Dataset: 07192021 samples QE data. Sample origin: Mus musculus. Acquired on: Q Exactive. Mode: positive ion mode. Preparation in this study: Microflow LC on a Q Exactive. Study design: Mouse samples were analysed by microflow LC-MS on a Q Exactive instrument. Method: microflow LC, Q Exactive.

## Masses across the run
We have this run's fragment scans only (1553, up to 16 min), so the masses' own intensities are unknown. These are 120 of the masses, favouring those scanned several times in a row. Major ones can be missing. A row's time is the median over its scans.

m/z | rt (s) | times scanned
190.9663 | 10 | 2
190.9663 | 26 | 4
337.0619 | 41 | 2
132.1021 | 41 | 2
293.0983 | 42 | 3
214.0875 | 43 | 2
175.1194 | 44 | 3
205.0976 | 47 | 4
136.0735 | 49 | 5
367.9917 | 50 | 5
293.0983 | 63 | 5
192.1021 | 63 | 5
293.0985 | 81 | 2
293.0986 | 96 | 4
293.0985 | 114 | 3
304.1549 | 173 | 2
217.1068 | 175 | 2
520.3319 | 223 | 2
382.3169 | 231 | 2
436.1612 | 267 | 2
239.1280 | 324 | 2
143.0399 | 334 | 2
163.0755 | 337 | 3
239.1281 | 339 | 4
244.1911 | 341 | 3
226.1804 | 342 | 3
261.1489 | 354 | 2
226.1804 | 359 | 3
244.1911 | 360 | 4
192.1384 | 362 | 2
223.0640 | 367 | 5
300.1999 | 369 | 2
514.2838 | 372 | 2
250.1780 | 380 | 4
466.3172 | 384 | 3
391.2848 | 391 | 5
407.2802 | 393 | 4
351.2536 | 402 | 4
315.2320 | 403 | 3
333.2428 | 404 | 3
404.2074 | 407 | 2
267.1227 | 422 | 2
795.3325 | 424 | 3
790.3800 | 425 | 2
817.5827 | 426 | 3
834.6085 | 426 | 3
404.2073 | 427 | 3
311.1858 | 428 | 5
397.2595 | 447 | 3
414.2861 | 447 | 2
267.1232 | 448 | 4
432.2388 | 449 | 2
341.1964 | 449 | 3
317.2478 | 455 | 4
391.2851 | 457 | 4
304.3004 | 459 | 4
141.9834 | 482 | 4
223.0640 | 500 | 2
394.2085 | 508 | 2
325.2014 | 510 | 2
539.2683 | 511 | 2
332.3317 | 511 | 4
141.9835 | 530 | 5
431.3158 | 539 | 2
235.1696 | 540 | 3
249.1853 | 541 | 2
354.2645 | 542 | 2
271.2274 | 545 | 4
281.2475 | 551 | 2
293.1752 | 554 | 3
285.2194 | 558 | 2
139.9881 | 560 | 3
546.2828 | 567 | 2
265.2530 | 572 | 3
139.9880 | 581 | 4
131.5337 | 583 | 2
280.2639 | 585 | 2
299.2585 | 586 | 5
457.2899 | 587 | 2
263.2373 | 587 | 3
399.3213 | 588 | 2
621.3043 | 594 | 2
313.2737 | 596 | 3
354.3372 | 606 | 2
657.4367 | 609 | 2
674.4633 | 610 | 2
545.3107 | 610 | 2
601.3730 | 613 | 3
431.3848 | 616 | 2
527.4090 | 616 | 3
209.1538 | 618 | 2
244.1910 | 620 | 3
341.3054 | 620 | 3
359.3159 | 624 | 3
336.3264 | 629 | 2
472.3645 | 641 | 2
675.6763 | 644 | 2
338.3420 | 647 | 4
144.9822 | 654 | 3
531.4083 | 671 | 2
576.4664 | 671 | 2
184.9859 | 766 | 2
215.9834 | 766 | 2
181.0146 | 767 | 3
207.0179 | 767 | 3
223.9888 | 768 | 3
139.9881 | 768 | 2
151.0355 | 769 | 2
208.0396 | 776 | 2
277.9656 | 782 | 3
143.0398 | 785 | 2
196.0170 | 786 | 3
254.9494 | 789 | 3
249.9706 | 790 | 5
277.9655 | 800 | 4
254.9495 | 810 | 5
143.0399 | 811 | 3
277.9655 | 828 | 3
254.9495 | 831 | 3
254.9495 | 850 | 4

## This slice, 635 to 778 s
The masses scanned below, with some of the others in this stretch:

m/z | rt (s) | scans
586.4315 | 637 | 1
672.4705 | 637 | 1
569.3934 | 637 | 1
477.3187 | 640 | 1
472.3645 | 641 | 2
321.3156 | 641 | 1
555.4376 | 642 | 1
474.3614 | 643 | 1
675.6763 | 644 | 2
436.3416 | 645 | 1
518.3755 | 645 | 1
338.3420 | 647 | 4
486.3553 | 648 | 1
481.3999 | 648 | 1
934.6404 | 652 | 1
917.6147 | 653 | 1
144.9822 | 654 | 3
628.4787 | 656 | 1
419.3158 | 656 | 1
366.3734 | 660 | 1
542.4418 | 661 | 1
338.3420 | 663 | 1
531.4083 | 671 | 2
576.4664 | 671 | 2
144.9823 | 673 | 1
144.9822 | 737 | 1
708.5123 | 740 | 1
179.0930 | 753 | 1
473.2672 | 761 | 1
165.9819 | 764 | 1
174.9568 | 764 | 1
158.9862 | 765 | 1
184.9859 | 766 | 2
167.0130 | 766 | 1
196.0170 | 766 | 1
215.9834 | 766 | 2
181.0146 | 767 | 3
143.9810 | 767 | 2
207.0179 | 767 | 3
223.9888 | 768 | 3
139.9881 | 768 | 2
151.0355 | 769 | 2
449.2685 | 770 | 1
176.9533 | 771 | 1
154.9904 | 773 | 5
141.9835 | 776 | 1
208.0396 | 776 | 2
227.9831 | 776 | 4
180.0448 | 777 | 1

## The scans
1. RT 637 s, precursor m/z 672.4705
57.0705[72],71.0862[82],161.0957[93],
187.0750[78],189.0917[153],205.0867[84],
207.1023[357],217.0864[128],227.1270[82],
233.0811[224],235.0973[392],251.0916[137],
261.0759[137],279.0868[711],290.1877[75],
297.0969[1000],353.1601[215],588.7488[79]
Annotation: Small ions: 71.0862 C5H11+, 57.0705 C4H9+.

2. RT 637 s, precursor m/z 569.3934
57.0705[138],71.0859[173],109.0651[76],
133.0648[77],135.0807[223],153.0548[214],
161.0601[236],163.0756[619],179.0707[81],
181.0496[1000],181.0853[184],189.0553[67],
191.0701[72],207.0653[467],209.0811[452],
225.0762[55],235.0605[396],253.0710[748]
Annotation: Small ions: 153.0548 C8H9O3+, 135.0807 C9H11O+, 109.0651 C7H9O+, 71.0859 C5H11+, 57.0705 C4H9+.

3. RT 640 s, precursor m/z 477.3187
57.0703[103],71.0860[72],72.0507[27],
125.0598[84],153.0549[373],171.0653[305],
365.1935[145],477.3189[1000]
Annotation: Best ion formula, uncertain: C26H46NaO6+.
Peak formulas, by exact mass:
477.3189 C26H46NaO6+ (precursor)
365.1935 C18H30NaO6+
171.0653 C8H11O4+
153.0549 C8H9O3+
125.0598 C7H9O2+
71.0860 C5H11+
57.0703 C4H9+

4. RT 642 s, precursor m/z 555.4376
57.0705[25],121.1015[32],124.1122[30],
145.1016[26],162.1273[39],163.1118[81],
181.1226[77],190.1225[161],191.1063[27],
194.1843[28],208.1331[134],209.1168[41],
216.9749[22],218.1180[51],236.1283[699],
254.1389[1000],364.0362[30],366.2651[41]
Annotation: Best ion formula, uncertain: C31H59N2O6+.
Peak formulas, by exact mass:
366.2651 C21H36NO4+
254.1389 C13H20NO4+
236.1283 C13H18NO3+
218.1180 C13H16NO2+
209.1168 C12H17O3+
208.1331 C12H18NO2+
190.1225 C12H16NO+
181.1226 C11H17O2+
163.1118 C11H15O+

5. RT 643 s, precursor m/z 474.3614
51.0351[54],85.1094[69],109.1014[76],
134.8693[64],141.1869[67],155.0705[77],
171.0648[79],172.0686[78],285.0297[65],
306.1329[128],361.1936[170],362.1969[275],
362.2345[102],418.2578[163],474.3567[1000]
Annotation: Best ion formula, uncertain: C26H50NO6+. What was isolated is the M+2 isotope of that ion.

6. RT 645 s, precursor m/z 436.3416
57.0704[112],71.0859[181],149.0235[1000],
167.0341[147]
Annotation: Likely formula C26H42O4 ([M+NH4]+, ion C26H46NO4+). Likely class: Benzene and substituted derivatives.
Structure candidates for C26H42O4 [M+NH4]+, most likely first:
0.11 Dinonyl phthalate, CCCCCCCCCOC(=O)c1ccccc1C(=O)OCCCCCCCCC
0.05 Octyl decyl phthalate, CCCCCCCCCCOC(=O)c1ccccc1C(=O)OCCCCCCCC
0.04 1-O-heptyl 2-O-undecyl benzene-1,2-dicarboxylate, CCCCCCCCCCCOC(=O)c1ccccc1C(=O)OCCCCCCC
0.03 bis(2-ethylheptyl) benzene-1,2-dicarboxylate, CCCCCC(CC)COC(=O)c1ccccc1C(=O)OCC(CC)CCCCC
0.77 not listed
Peak formulas, by exact mass:
167.0341 C8H7O4+
149.0235 C8H5O3+
71.0859 C5H11+
57.0704 C4H9+

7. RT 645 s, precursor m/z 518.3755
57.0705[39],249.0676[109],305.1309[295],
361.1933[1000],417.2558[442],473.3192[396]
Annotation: Tentative formulas, best first: C31H53NO3P+, score 0.12.

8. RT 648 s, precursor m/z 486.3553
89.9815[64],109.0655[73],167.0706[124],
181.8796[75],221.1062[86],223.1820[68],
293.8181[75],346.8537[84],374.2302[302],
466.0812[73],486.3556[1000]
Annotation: Likely formula C28H49NO4 ([M+Na]+, ion C28H49NNaO4+). Another ion of the same compound would help confirm this.
Peak formulas, by exact mass:
486.3556 C28H49NNaO4+ (precursor)
374.2302 C20H33NNaO4+
167.0706 C9H11O3+
109.0655 C7H9O+
89.9815 CNO4+

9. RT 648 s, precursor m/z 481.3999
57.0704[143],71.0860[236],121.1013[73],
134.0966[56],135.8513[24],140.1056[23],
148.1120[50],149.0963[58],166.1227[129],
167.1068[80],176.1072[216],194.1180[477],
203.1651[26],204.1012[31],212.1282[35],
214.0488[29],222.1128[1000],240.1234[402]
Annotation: Appears at about the same time as scan 8, and together they fit one molecule, C28H49NO4, as [M+Na]+ there and [M+NH4]+ here. So this ion is probably C28H53N2O4+.
Peak formulas, by exact mass:
240.1234 C12H18NO4+
222.1128 C12H16NO3+
194.1180 C11H16NO2+
176.1072 C11H14NO+
167.1068 C10H15O2+
166.1227 C10H16NO+
149.0963 C10H13O+
148.1120 C10H14N+
134.0966 C9H12N+
121.1013 C9H13+
71.0860 C5H11+
57.0704 C4H9+

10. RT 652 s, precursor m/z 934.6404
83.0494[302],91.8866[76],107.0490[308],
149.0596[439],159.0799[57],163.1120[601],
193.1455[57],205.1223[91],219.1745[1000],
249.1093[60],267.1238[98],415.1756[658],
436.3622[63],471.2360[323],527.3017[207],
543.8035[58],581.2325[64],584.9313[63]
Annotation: [M+NH4]+ of C56H84O10; best candidate, uncertain: CC(C)(C)c1cc(CCC(=O)OCC(CO)(COC(=O)CCc2cc(C(C)(C)C)c(O)c(C(C)(C)C)c2)COC(=O)CCc2cc(C(C)(C)C)c(O)c(C(C)(C)C)c2)cc(C(C)(C)C)c1O. Likely class: Benzene and substituted derivatives.
Structure candidates for C56H84O10 [M+NH4]+, most likely first:
0.65 CC(C)(C)c1cc(CCC(=O)OCC(CO)(COC(=O)CCc2cc(C(C)(C)C)c(O)c(C(C)(C)C)c2)COC(=O)CCc2cc(C(C)(C)C)c(O)c(C(C)(C)C)c2)cc(C(C)(C)C)c1O
0.35 not listed
Peak formulas, by exact mass:
527.3017 C31H43O7+
436.3622 C23H50NO6+
415.1756 C23H27O7+
267.1238 C14H19O5+
219.1745 C15H23O+
205.1223 C13H17O2+
163.1120 C11H15O+
159.0799 C11H11O+
149.0596 C9H9O2+
107.0490 C7H7O+
83.0494 C5H7O+

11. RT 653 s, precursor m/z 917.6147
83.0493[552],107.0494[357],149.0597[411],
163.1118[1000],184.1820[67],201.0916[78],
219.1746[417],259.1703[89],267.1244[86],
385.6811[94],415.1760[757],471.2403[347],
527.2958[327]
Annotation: Elutes with scan 10, and the two masses fit one molecule, C56H84O10, as [M+NH4]+ there and [M+H]+ here. Likely CC(C)(C)c1cc(CCC(=O)OCC(CO)(COC(=O)CCc2cc(C(C)(C)C)c(O)c(C(C)(C)C)c2)COC(=O)CCc2cc(C(C)(C)C)c(O)c(C(C)(C)C)c2)cc(C(C)(C)C)c1O (C56H84O10, [M+H]+).
Structure candidates for C56H84O10 [M+H]+, most likely first:
0.73 CC(C)(C)c1cc(CCC(=O)OCC(CO)(COC(=O)CCc2cc(C(C)(C)C)c(O)c(C(C)(C)C)c2)COC(=O)CCc2cc(C(C)(C)C)c(O)c(C(C)(C)C)c2)cc(C(C)(C)C)c1O
0.27 not listed
Peak formulas, by exact mass:
415.1760 C23H27O7+
259.1703 C17H23O2+
219.1746 C15H23O+
201.0916 C13H13O2+
163.1118 C11H15O+
149.0597 C9H9O2+
107.0494 C7H7O+ hydroxybenzyl
83.0493 C5H7O+

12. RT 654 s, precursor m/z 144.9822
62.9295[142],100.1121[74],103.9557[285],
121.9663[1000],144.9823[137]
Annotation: Likely inorganic or metal-containing ion.

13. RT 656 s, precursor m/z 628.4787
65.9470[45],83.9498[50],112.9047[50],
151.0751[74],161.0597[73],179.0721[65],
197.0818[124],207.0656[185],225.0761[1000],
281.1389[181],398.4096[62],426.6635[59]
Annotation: Likely formula C35H62O8 ([M+NH4]+, ion C35H66NO8+).
Peak formulas, by exact mass:
281.1389 C15H21O5+
225.0761 C11H13O5+
207.0656 C11H11O4+
197.0818 C10H13O4+
161.0597 C10H9O2+
151.0751 C9H11O2+

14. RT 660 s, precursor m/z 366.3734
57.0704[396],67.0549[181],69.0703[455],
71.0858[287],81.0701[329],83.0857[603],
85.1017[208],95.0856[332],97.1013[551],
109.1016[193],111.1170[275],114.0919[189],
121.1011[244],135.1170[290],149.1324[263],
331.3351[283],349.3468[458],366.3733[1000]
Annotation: Likely formula C24H47NO ([M+H]+, ion C24H48NO+). Likely class: Fatty Acyls.
Peak formulas, by exact mass:
366.3733 C24H48NO+ (precursor)
349.3468 C24H45O+ loss of NH3
149.1324 C11H17+
135.1170 C10H15+
121.1011 C9H13+
114.0919 C6H12NO+
111.1170 C8H15+
109.1016 C8H13+
97.1013 C7H13+
95.0856 C7H11+
85.1017 C6H13+
83.0857 C6H11+
81.0701 C6H9+
71.0858 C5H11+
69.0703 C5H9+
67.0549 C5H7+
57.0704 C4H9+

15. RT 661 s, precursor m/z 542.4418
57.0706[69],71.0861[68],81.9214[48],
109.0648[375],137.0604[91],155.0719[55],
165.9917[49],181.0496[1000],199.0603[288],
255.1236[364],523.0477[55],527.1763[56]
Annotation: Small ions: 137.0604 C8H9O2+, 109.0648 C7H9O+, 71.0861 C5H11+.

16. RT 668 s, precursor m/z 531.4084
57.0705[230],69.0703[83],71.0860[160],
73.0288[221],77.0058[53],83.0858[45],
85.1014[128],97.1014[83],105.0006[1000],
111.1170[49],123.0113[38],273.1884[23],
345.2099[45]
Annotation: [M+H]+ of C30H58O5S; probably CCCCCCCCCCCCOC(=O)CCSCCC(=O)OCCCCCCC(O)CCCCC or a near isomer. Likely class: Carboxylic acids and derivatives.
Peak formulas, by exact mass:
345.2099 C18H33O4S+
111.1170 C8H15+
105.0006 C3H5O2S+
97.1014 C7H13+
85.1014 C6H13+
83.0858 C6H11+
77.0058 C2H5OS+
73.0288 C3H5O2+
71.0860 C5H11+
69.0703 C5H9+
57.0705 C4H9+

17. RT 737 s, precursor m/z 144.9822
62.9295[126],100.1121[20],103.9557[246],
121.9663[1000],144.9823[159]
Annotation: Likely inorganic or metal-containing ion.

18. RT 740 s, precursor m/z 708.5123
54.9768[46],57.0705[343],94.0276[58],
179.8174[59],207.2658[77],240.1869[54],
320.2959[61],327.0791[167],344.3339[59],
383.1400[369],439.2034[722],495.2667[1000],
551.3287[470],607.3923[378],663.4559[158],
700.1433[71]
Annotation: Neutral losses: C2H7N to 663.4559. Small ions: 57.0705 C4H9+.

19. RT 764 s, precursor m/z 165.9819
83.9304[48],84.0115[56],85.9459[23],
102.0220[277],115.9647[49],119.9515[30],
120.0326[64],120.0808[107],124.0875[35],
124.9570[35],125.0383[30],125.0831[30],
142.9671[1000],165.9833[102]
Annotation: Likely inorganic or metal-containing ion.

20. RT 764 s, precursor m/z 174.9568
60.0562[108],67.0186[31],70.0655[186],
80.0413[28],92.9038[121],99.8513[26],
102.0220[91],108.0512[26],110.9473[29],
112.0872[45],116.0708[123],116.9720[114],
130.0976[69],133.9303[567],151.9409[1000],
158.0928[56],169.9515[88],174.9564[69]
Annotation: Likely inorganic or metal-containing ion.

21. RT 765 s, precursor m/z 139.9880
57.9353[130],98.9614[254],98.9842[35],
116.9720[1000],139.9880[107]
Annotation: Likely inorganic or metal-containing ion.

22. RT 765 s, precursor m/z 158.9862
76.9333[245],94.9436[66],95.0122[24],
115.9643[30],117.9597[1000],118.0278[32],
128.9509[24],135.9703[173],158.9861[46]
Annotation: Likely inorganic or metal-containing ion.

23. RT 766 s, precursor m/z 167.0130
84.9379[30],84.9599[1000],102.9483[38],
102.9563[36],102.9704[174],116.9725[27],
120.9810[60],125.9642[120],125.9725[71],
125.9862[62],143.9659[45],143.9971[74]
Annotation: Likely inorganic or metal-containing ion.

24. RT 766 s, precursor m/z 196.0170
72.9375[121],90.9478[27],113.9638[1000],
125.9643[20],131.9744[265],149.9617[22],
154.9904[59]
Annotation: Likely inorganic or metal-containing ion.

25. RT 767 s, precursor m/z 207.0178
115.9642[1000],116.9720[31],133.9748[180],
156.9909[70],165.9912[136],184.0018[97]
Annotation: Likely inorganic or metal-containing ion.

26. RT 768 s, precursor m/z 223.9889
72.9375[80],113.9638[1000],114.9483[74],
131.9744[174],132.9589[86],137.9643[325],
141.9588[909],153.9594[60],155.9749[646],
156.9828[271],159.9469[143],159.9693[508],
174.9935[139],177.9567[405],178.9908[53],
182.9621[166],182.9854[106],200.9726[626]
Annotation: Likely inorganic or metal-containing ion.

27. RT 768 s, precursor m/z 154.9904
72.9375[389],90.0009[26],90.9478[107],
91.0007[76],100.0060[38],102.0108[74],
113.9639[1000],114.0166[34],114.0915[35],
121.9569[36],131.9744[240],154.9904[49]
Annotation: Likely inorganic or metal-containing ion.

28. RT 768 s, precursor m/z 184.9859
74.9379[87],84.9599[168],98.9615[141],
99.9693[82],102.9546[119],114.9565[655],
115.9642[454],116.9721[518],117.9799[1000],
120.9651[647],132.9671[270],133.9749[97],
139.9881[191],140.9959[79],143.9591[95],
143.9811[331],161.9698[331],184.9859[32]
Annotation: Likely inorganic or metal-containing ion.

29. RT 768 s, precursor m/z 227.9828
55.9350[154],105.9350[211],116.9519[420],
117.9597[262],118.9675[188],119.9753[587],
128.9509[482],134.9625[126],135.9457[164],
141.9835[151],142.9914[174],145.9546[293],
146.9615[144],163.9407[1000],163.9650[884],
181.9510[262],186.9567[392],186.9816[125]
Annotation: Likely inorganic or metal-containing ion.

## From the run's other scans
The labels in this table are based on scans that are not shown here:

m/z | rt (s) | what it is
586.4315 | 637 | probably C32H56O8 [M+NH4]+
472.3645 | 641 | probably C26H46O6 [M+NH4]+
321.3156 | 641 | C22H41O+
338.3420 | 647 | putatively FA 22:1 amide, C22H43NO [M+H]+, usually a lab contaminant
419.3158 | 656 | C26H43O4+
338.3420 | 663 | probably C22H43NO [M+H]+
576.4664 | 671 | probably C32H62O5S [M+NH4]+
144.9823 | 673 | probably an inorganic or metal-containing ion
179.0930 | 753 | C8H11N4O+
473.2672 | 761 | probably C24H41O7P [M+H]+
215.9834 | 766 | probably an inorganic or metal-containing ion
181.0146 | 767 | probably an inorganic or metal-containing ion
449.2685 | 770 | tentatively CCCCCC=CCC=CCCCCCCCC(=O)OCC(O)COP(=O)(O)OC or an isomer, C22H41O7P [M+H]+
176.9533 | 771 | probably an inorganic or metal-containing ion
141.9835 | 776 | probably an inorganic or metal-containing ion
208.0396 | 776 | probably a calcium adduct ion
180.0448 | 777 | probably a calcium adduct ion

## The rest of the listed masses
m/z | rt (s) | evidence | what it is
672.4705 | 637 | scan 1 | unassigned
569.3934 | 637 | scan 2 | unassigned
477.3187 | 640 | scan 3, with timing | probably [M+Na]+ of the molecule that gives 472.3645 (C26H46O6)
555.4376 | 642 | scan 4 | tentatively C31H59N2O6+
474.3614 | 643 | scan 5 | perhaps an isotope peak of C26H50NO6+
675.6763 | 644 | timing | probably [2M+H]+ of the molecule that gives 338.3420 (putatively FA 22:1 amide), usually a lab contaminant
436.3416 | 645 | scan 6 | probably C26H42O4 [M+NH4]+
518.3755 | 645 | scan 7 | unassigned
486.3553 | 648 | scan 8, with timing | probably [M+Na]+ of the molecule that gives 481.3999 (C28H49NO4)
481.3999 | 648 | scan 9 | probably C28H49NO4 [M+NH4]+
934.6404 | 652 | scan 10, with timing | probably [M+NH4]+ of the molecule that gives 917.6147 (C56H84O10), usually a lab contaminant
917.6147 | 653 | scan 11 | likely CC(C)(C)c1cc(CCC(=O)OCC(CO)(COC(=O)CCc2cc(C(C)(C)C)c(O)c(C(C)(C)C)c2)COC(=O)CCc2cc(C(C)(C)C)c(O)c(C(C)(C)C)c2)cc(C(C)(C)C)c1O, C56H84O10 [M+H]+, usually a lab contaminant
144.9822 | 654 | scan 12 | probably an inorganic or metal-containing ion
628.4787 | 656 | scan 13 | probably C35H62O8 [M+NH4]+
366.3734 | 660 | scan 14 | probably C24H47NO [M+H]+
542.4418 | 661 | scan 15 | unassigned
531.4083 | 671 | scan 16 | likely CCCCCCCCCCCCOC(=O)CCSCCC(=O)OCCCCCCC(O)CCCCC or an isomer, C30H58O5S [M+H]+, usually a lab contaminant
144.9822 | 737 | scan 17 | probably an inorganic or metal-containing ion
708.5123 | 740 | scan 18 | unassigned
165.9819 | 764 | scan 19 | probably an inorganic or metal-containing ion
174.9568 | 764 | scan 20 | probably an inorganic or metal-containing ion
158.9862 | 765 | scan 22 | probably an inorganic or metal-containing ion
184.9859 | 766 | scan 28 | probably an inorganic or metal-containing ion
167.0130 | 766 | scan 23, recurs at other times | probably an inorganic or metal-containing ion (perhaps background, or a peak's tail)
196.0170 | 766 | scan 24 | probably an inorganic or metal-containing ion
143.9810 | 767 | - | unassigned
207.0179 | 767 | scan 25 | probably an inorganic or metal-containing ion
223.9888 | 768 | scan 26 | probably an inorganic or metal-containing ion
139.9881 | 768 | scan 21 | probably an inorganic or metal-containing ion
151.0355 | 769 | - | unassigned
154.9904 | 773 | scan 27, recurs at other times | probably an inorganic or metal-containing ion (perhaps background, or a peak's tail)
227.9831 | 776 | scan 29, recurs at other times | probably an inorganic or metal-containing ion (perhaps background, or a peak's tail)

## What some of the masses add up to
- At 641 s, 2 masses probably come from one molecule, C26H46O6: 472.3645 [M+NH4]+ and 477.3187 [M+Na]+.
- At 647 s, 2 masses probably come from one molecule, putatively FA 22:1 amide (C22H43NO), usually a lab contaminant: 338.3420 [M+H]+ and 675.6763 [2M+H]+.
- At 648 s, 2 masses probably come from one molecule, C28H49NO4: 481.3999 [M+NH4]+ and 486.3553 [M+Na]+.
- At 653 s, 2 masses probably come from one molecule, likely CC(C)(C)c1cc(CCC(=O)OCC(CO)(COC(=O)CCc2cc(C(C)(C)C)c(O)c(C(C)(C)C)c2)COC(=O)CCc2cc(C(C)(C)C)c(O)c(C(C)(C)C)c2)cc(C(C)(C)C)c1O (C56H84O10), usually a lab contaminant: 917.6147 [M+H]+ and 934.6404 [M+NH4]+.